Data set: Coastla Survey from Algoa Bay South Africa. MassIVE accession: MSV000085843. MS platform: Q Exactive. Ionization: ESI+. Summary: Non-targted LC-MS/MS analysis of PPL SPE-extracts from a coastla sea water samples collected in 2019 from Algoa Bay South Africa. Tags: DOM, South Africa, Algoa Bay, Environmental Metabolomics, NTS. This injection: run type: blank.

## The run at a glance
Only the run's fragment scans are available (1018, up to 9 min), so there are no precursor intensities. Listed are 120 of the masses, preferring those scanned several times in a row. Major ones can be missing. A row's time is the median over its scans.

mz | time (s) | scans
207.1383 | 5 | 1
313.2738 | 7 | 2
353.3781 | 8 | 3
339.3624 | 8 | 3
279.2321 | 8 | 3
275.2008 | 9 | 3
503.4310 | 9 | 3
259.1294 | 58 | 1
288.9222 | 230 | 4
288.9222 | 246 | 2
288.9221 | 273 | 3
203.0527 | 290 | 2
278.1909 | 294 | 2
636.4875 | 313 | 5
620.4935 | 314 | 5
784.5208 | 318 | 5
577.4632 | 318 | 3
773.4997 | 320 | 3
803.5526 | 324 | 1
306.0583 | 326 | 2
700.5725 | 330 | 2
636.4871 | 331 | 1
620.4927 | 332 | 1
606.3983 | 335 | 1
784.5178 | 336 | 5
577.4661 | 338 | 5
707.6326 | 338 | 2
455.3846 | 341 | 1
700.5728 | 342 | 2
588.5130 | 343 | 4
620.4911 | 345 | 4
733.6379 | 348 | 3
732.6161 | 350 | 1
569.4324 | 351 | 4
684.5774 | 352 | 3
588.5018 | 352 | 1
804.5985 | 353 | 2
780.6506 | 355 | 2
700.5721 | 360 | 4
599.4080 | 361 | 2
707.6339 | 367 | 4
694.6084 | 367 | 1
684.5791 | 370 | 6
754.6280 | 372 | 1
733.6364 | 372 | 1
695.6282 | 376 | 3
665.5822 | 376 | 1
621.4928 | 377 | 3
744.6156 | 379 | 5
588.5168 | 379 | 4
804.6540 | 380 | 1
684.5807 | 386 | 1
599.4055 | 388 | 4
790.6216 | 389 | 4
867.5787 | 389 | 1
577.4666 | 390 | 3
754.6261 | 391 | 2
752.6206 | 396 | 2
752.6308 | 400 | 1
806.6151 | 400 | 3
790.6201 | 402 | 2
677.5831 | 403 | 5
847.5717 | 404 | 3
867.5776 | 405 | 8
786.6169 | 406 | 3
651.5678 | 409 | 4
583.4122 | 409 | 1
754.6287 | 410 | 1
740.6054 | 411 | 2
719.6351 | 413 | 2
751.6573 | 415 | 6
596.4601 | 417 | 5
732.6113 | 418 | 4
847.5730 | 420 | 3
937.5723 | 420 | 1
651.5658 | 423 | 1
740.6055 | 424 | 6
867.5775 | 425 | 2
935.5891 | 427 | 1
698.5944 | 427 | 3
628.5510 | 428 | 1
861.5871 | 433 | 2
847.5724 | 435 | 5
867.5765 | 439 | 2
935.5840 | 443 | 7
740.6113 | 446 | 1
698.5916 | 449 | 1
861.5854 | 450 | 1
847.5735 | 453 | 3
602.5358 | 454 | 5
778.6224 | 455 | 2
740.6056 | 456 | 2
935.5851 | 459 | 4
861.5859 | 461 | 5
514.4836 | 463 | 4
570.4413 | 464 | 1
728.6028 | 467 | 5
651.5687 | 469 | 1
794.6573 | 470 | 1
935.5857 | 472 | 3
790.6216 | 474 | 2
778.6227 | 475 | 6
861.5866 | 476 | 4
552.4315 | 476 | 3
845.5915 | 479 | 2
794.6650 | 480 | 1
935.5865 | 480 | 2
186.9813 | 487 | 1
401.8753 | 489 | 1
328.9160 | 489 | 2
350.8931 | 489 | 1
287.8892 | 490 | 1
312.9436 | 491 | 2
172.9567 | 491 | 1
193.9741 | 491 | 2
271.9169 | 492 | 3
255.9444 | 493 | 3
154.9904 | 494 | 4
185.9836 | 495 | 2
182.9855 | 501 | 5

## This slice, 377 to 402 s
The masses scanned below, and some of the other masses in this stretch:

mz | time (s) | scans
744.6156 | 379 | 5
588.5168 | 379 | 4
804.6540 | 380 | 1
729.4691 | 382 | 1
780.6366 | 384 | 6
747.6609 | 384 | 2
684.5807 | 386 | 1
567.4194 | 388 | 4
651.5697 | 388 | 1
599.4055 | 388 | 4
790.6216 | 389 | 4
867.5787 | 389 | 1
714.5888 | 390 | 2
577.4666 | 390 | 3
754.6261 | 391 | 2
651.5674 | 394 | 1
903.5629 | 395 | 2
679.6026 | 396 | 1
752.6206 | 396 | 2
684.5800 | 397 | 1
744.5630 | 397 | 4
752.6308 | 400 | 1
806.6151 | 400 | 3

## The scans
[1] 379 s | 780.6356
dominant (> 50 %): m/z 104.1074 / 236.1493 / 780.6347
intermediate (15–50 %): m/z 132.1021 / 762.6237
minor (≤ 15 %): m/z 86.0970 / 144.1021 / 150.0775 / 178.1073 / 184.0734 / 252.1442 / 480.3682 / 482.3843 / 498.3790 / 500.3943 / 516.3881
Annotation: Composition C46H86NO8+; not identified further. (p = 0.96).
Peak assignments: 86.0970 C5H12N+; 104.1074 C5H14NO+; 132.1021 C6H14NO2+; 144.1021 C7H14NO2+; 178.1073 C7H16NO4+; 236.1493 C10H22NO5+; 252.1442 C10H22NO6+; 480.3682 C28H50NO5+; 482.3843 C28H52NO5+; 498.3790 C28H52NO6+; 500.3943 C28H54NO6+; 762.6237 C46H84NO7+ (loss of H2O); 780.6347 C46H86NO8+ (precursor)

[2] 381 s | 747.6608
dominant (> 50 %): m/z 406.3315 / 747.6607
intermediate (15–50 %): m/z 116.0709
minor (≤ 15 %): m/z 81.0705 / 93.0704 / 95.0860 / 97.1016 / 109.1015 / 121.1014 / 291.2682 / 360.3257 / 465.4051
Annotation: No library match. Tentative formulas, best first: C46H87N2O5+, score 0.64. Assuming C46H87N2O5+: assigned ions: 465.4051 C28H53N2O3+, 406.3315 C25H44NO3+, 360.3257 C24H42NO+, 291.2682 C20H35O+, 116.0709 C5H10NO2+, 109.1015 C8H13+, 97.1016 C7H13+, 95.0860 C7H11+, 93.0704 C7H9+, 81.0705 C6H9+.

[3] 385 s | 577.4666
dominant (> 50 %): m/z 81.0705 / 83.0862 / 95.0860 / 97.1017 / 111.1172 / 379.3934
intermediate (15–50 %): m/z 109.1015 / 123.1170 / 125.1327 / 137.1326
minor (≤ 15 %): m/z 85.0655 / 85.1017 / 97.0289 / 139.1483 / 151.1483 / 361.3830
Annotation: [M+H]+ of C32H64O8: CC(O)CCCCCCCCCCCCCCCCCCCCCC(O)CCOC1OC(CO)C(O)C(O)C1O, or an isomer much like it. (p = 0.90). Class: Fatty Acyls.
Possible structures for C32H64O8 [M+H]+ (probability): CC(O)CCCCCCCCCCCCCCCCCCCCCC(O)CCOC1OC(CO)C(O)C(O)C1O, p=39%; none of these, p=61%
Peak assignments: 81.0705 C6H9+; 83.0862 C6H11+; 85.0655 C5H9O+; 85.1017 C6H13+; 95.0860 C7H11+; 97.0289 C5H5O2+; 97.1017 C7H13+; 109.1015 C8H13+; 111.1172 C8H15+; 125.1327 C9H17+; 137.1326 C10H17+; 139.1483 C10H19+; 151.1483 C11H19+; 379.3934 C26H51O+

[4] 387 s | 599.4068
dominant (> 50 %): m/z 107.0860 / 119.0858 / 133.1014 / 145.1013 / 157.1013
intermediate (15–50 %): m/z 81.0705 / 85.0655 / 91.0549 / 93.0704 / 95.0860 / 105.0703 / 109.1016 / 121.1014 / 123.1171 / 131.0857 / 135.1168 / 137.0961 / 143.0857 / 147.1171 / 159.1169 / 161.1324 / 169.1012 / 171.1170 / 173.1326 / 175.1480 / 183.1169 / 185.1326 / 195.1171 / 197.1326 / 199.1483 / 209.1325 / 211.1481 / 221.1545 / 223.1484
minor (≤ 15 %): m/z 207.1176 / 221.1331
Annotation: Composition C40H55O4+; not identified further. (p = 0.99). Class: Prenol lipids.
Peak assignments: 81.0705 C6H9+; 85.0655 C5H9O+; 91.0549 C7H7+; 93.0704 C7H9+; 95.0860 C7H11+; 105.0703 C8H9+; 107.0860 C8H11+; 109.1016 C8H13+; 119.0858 C9H11+; 131.0857 C10H11+; 133.1014 C10H13+; 137.0961 C9H13O+; 143.0857 C11H11+; 145.1013 C11H13+; 147.1171 C11H15+; 157.1013 C12H13+; 159.1169 C12H15+; 161.1324 C12H17+; 169.1012 C13H13+; 171.1170 C13H15+; 173.1326 C13H17+; 175.1480 C13H19+; 183.1169 C14H15+; 185.1326 C14H17+; 195.1171 C15H15+; 197.1326 C15H17+; 199.1483 C15H19+; 207.1176 C16H15+; 209.1325 C16H17+; 211.1481 C16H19+; 221.1331 C17H17+; 221.1545 C14H21O2+; 223.1484 C17H19+

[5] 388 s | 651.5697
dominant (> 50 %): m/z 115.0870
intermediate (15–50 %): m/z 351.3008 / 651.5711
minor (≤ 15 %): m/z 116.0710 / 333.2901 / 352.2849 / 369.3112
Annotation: C39H75N2O5+; most likely C39H74N2O5 as [M+H]+. No structure assigned. (p = 0.99).
Possible structures for C39H74N2O5 [M+H]+ (probability): CCCCCCCCC=CCCCCCCCC(=O)OC(CCCCCCCCCCCCC)CC(=O)NC(CCCN)C(=O)O (in silico), p=9%; CCCCCCCCC=CCCCCCCCC(=O)OC(CCCCCCCC)CCCCCCC(=O)NC(CCCN)C(=O)O, p=7%; none of these, p=84%
Peak assignments: 115.0870 C5H11N2O+; 116.0710 C5H10NO2+; 333.2901 C21H37N2O+; 351.3008 C21H39N2O2+; 352.2849 C21H38NO3+; 369.3112 C21H41N2O3+; 651.5711 C39H75N2O5+ (precursor)

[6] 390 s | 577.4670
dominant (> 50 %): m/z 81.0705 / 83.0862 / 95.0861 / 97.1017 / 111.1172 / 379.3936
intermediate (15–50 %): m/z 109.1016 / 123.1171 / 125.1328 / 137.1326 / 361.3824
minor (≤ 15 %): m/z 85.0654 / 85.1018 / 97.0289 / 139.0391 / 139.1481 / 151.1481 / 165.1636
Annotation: [M+H]+ of C32H64O8: CC(O)CCCCCCCCCCCCCCCCCCCCCC(O)CCOC1OC(CO)C(O)C(O)C1O, or an isomer much like it. (p = 0.90). Class: Fatty Acyls.
Possible structures for C32H64O8 [M+H]+ (probability): CC(O)CCCCCCCCCCCCCCCCCCCCCC(O)CCOC1OC(CO)C(O)C(O)C1O, p=39%; none of these, p=61%
Peak assignments: 81.0705 C6H9+; 83.0862 C6H11+; 85.0654 C5H9O+; 85.1018 C6H13+; 95.0861 C7H11+; 97.0289 C5H5O2+; 97.1017 C7H13+; 109.1016 C8H13+; 111.1172 C8H15+; 125.1328 C9H17+; 137.1326 C10H17+; 139.0391 C7H7O3+; 139.1481 C10H19+; 151.1481 C11H19+; 165.1636 C12H21+; 379.3936 C26H51O+

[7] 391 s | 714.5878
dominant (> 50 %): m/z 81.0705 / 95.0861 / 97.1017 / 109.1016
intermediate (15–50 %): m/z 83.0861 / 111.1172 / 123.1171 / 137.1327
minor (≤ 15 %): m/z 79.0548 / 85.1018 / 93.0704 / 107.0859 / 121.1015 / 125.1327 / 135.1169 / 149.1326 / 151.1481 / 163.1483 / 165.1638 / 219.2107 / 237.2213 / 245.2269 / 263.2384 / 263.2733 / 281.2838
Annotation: [M+NH4]+ of C41H76O8; a weak lead is 2,3-diacetyloxypropyl 12-hexadecanoyloxyoctadecanoate, CCCCCCCCCCCCCCCC(=O)OC(CCCCCC)CCCCCCCCCCC(=O)OCC(COC(C)=O)OC(C)=O or something close to it. (p = 0.51).
Peak assignments: 79.0548 C6H7+; 81.0705 C6H9+; 83.0861 C6H11+; 85.1018 C6H13+; 93.0704 C7H9+; 95.0861 C7H11+; 97.1017 C7H13+; 107.0859 C8H11+; 109.1016 C8H13+; 111.1172 C8H15+; 125.1327 C9H17+; 137.1327 C10H17+; 149.1326 C11H17+; 151.1481 C11H19+; 163.1483 C12H19+; 165.1638 C12H21+; 219.2107 C16H27+; 237.2213 C16H29O+; 245.2269 C18H29+; 263.2384 C18H31O+; 263.2733 C19H35+; 281.2838 C19H37O+

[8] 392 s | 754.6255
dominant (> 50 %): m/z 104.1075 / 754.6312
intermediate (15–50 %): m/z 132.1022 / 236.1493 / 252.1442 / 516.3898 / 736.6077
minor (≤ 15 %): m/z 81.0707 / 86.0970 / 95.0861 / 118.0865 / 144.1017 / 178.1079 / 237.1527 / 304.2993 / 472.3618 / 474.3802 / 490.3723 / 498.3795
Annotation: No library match. No confident formula. Fragments with one fitting formula: 144.1017 C7H14NO2+, 132.1022 C6H14NO2+, 118.0865 C5H12NO2+, 104.1075 C5H14NO+, 95.0861 C7H11+, 86.0970 C5H12N+.

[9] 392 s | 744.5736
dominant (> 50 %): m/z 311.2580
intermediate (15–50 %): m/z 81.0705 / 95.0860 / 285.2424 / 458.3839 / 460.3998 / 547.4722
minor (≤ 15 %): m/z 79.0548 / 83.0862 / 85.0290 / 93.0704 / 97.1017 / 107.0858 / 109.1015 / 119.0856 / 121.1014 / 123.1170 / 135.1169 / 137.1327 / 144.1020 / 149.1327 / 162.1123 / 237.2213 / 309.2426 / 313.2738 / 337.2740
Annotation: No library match. No confident formula. Fragments with one fitting formula: 109.1015 C8H13+, 107.0858 C8H11+, 97.1017 C7H13+, 95.0860 C7H11+, 93.0704 C7H9+, 85.0290 C4H5O2+, 83.0862 C6H11+, 81.0705 C6H9+.

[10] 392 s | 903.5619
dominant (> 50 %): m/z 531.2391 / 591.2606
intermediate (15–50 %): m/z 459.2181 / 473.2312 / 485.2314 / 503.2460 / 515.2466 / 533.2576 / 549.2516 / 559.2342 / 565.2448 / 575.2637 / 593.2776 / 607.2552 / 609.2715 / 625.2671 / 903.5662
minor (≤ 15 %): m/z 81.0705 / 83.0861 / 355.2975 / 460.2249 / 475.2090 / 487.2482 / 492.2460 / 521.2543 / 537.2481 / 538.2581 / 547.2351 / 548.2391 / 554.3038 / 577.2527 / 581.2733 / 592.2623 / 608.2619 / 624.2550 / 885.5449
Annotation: C55H75N4O7+; most likely C55H74N4O7 as [M+H]+. No structure assigned. (p = 0.95). Class: Tetrapyrroles and derivatives.
Peak assignments: 81.0705 C6H9+; 83.0861 C6H11+; 460.2249 C27H30N3O4+; 473.2312 C28H31N3O4+•; 487.2482 C31H35O5+; 503.2460 C32H31N4O2+; 537.2481 C29H35N3O7+•; 547.2351 C33H31N4O4+; 548.2391 C30H34N3O7+; 549.2516 C33H33N4O4+; 559.2342 C34H31N4O4+; 565.2448 C33H33N4O5+; 575.2637 C32H37N3O7+•; 591.2606 C35H35N4O5+; 593.2776 C35H37N4O5+; 607.2552 C35H35N4O6+; 608.2619 C35H36N4O6+•; 609.2715 C35H37N4O6+; 625.2671 C35H37N4O7+; 903.5662 C55H75N4O7+ (precursor)

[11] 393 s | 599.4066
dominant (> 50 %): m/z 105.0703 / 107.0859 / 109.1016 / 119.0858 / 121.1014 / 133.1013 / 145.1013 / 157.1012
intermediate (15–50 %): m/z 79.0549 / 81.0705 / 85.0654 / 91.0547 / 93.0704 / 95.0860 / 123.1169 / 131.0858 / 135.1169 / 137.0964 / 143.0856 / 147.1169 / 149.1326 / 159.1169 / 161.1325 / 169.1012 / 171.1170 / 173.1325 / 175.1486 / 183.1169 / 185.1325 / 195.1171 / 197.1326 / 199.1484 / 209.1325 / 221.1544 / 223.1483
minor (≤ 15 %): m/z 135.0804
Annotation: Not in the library, but it fragments like Astaxanthin (CC(C=CC=C(C)C=CC1C(C)C(=O)C(=O)CC1(C)C)=CC=CC=C(C)C=CC=C(C)C=CC1C(C)C(=O)C(=O)CC1(C)C) offset by +2.0157 = +H2. That gives C40H54O4 ([M+H]+). Reads as two more hydrogens (a reduced form). Treat the relationship as a lead only.
Peak assignments: 81.0705 C6H9+; 93.0704 C7H9+; 95.0860 C7H11+; 105.0703 C8H9+; 107.0859 C8H11+; 109.1016 C8H13+; 119.0858 C9H11+; 131.0858 C10H11+; 133.1013 C10H13+; 135.0804 C9H11O+; 137.0964 C9H13O+; 143.0856 C11H11+; 145.1013 C11H13+; 147.1169 C11H15+; 149.1326 C11H17+; 157.1012 C12H13+; 159.1169 C12H15+; 161.1325 C12H17+; 169.1012 C13H13+; 171.1170 C13H15+; 173.1325 C13H17+; 175.1486 C13H19+; 183.1169 C14H15+; 185.1325 C14H17+; 195.1171 C15H15+; 197.1326 C15H17+; 199.1484 C15H19+; 209.1325 C16H17+; 223.1483 C17H19+

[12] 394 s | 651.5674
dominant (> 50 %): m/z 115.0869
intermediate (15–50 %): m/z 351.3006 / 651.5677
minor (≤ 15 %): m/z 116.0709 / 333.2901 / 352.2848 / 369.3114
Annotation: C39H75N2O5+; most likely C39H74N2O5 as [M+H]+. No structure assigned. (p = 0.99).
Possible structures for C39H74N2O5 [M+H]+ (probability): CCCCCCCCC=CCCCCCCCC(=O)OC(CCCCCCCCCCCCC)CC(=O)NC(CCCN)C(=O)O (in silico), p=9%; CCCCCCCCC=CCCCCCCCC(=O)OC(CCCCCCCC)CCCCCCC(=O)NC(CCCN)C(=O)O, p=7%; none of these, p=84%
Peak assignments: 115.0869 C5H11N2O+; 116.0709 C5H10NO2+; 333.2901 C21H37N2O+; 351.3006 C21H39N2O2+; 352.2848 C21H38NO3+; 369.3114 C21H41N2O3+; 651.5677 C39H75N2O5+ (precursor)

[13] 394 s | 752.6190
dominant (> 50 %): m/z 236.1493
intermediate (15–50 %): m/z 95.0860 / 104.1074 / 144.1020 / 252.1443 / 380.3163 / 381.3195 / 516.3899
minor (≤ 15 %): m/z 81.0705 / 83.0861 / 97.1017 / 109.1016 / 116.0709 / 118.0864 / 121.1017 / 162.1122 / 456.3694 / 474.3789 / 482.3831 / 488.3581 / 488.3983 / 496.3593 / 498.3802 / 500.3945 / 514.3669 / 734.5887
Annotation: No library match. No confident formula. Fragments with one fitting formula: 144.1020 C7H14NO2+, 118.0864 C5H12NO2+, 116.0709 C5H10NO2+, 109.1016 C8H13+, 104.1074 C5H14NO+, 97.1017 C7H13+, 95.0860 C7H11+, 83.0861 C6H11+, 81.0705 C6H9+.

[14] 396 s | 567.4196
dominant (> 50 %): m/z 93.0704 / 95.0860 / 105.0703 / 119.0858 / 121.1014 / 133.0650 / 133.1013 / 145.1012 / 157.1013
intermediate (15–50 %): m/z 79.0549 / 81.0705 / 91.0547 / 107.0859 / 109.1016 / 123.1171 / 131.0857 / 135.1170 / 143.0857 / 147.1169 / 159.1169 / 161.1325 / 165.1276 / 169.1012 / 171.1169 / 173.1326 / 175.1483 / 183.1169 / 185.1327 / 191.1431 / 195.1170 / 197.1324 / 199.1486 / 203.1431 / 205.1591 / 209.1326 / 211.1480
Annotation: C40H55O2+; most likely C40H54O2 as [M+H]+. No structure assigned. (p = 0.84). Class: Prenol lipids.
Peak assignments: 79.0549 C6H7+; 81.0705 C6H9+; 91.0547 C7H7+; 93.0704 C7H9+; 95.0860 C7H11+; 105.0703 C8H9+; 107.0859 C8H11+; 109.1016 C8H13+; 119.0858 C9H11+; 131.0857 C10H11+; 133.0650 C9H9O+; 133.1013 C10H13+; 143.0857 C11H11+; 145.1012 C11H13+; 147.1169 C11H15+; 157.1013 C12H13+; 159.1169 C12H15+; 161.1325 C12H17+; 165.1276 C11H17O+; 169.1012 C13H13+; 171.1169 C13H15+; 173.1326 C13H17+; 175.1483 C13H19+; 183.1169 C14H15+; 185.1327 C14H17+; 191.1431 C13H19O+; 195.1170 C15H15+; 197.1324 C15H17+; 199.1486 C15H19+; 203.1431 C14H19O+; 205.1591 C14H21O+; 209.1326 C16H17+; 211.1480 C16H19+

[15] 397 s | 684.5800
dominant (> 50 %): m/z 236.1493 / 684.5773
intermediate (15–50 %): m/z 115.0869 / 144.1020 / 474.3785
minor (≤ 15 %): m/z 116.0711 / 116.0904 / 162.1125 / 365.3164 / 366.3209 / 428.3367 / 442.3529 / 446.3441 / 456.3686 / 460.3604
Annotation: C40H78NO7+; most likely C40H77NO7 as [M+H]+. No structure assigned. (p = 0.97). Class: Glycerolipids.
Peak assignments: 116.0711 C5H10NO2+; 144.1020 C7H14NO2+; 162.1125 C7H16NO3+; 236.1493 C10H22NO5+; 428.3367 C24H46NO5+; 442.3529 C25H48NO5+; 456.3686 C26H50NO5+; 474.3785 C26H52NO6+; 684.5773 C40H78NO7+ (precursor)

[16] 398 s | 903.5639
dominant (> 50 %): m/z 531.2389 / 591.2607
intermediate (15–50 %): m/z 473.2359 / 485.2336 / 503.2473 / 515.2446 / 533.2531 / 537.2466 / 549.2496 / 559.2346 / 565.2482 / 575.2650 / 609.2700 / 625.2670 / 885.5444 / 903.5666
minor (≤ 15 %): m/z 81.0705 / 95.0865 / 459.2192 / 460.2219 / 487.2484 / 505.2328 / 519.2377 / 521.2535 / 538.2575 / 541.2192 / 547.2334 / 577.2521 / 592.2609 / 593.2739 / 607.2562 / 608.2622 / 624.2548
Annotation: C55H75N4O7+; most likely C55H74N4O7 as [M+H]+. No structure assigned. (p = 0.96). Class: Tetrapyrroles and derivatives.
Peak assignments: 81.0705 C6H9+; 95.0865 C7H11+; 459.2192 C30H27N4O+; 503.2473 C34H33NO3+•; 505.2328 C29H33N2O6+; 519.2377 C31H35O7+; 521.2535 C31H37O7+; 537.2466 C29H35N3O7+•; 538.2575 C29H36N3O7+; 547.2334 C33H31N4O4+; 549.2496 C33H33N4O4+; 559.2346 C34H31N4O4+; 565.2482 C35H35NO6+•; 575.2650 C35H35N4O4+; 591.2607 C35H35N4O5+; 607.2562 C35H35N4O6+; 609.2700 C35H37N4O6+; 625.2670 C35H37N4O7+; 903.5666 C55H75N4O7+ (precursor)

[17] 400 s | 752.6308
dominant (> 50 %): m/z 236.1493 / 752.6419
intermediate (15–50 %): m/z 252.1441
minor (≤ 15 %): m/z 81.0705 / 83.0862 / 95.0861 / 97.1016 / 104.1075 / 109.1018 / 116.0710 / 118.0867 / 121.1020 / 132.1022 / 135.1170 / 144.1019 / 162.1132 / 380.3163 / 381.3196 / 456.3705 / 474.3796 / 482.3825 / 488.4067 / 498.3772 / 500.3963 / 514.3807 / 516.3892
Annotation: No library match. No confident formula. Fragments with one fitting formula: 144.1019 C7H14NO2+, 132.1022 C6H14NO2+, 118.0867 C5H12NO2+, 116.0710 C5H10NO2+, 109.1018 C8H13+, 104.1075 C5H14NO+, 97.1016 C7H13+, 95.0861 C7H11+, 83.0862 C6H11+, 81.0705 C6H9+.

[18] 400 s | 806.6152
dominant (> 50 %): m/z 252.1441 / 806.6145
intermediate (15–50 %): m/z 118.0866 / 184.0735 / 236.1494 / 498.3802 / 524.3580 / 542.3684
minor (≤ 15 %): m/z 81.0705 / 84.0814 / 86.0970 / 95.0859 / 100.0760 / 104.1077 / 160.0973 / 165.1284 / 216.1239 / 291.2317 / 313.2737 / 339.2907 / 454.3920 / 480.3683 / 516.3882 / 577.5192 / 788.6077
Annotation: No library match. No confident formula. Fragments with one fitting formula: 118.0866 C5H12NO2+, 104.1077 C5H14NO+, 100.0760 C5H10NO+, 95.0859 C7H11+, 86.0970 C5H12N+, 84.0814 C5H10N+.

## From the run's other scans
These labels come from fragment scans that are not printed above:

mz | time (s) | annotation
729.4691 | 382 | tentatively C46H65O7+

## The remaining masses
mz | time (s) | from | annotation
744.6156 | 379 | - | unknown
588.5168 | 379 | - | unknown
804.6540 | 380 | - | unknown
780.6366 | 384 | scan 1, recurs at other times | C46H86NO8+ (perhaps background, or a peak's tail)
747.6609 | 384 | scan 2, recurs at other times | unknown (perhaps background, or a peak's tail)
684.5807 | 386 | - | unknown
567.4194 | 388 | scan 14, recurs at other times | probably C40H54O2 [M+H]+ (perhaps background, or a peak's tail)
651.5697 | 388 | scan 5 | probably C39H74N2O5 [M+H]+
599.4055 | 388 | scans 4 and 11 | probably C40H54O4 [M+H]+
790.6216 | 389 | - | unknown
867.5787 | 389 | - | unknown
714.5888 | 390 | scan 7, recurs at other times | tentatively 2,3-diacetyloxypropyl 12-hexadecanoyloxyoctadecanoate or an isomer, C41H76O8 [M+NH4]+ (perhaps background, or a peak's tail)
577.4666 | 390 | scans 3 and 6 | CC(O)CCCCCCCCCCCCCCCCCCCCCC(O)CCOC1OC(CO)C(O)C(O)C1O or an isomer, C32H64O8 [M+H]+
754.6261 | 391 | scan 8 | unknown
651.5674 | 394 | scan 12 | probably C39H74N2O5 [M+H]+
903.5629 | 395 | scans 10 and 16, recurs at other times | probably C55H74N4O7 [M+H]+ (perhaps background, or a peak's tail)
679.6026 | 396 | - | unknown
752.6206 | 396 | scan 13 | unknown
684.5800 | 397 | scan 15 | probably C40H77NO7 [M+H]+
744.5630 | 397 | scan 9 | unknown
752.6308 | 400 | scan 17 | unknown
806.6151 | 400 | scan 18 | unknown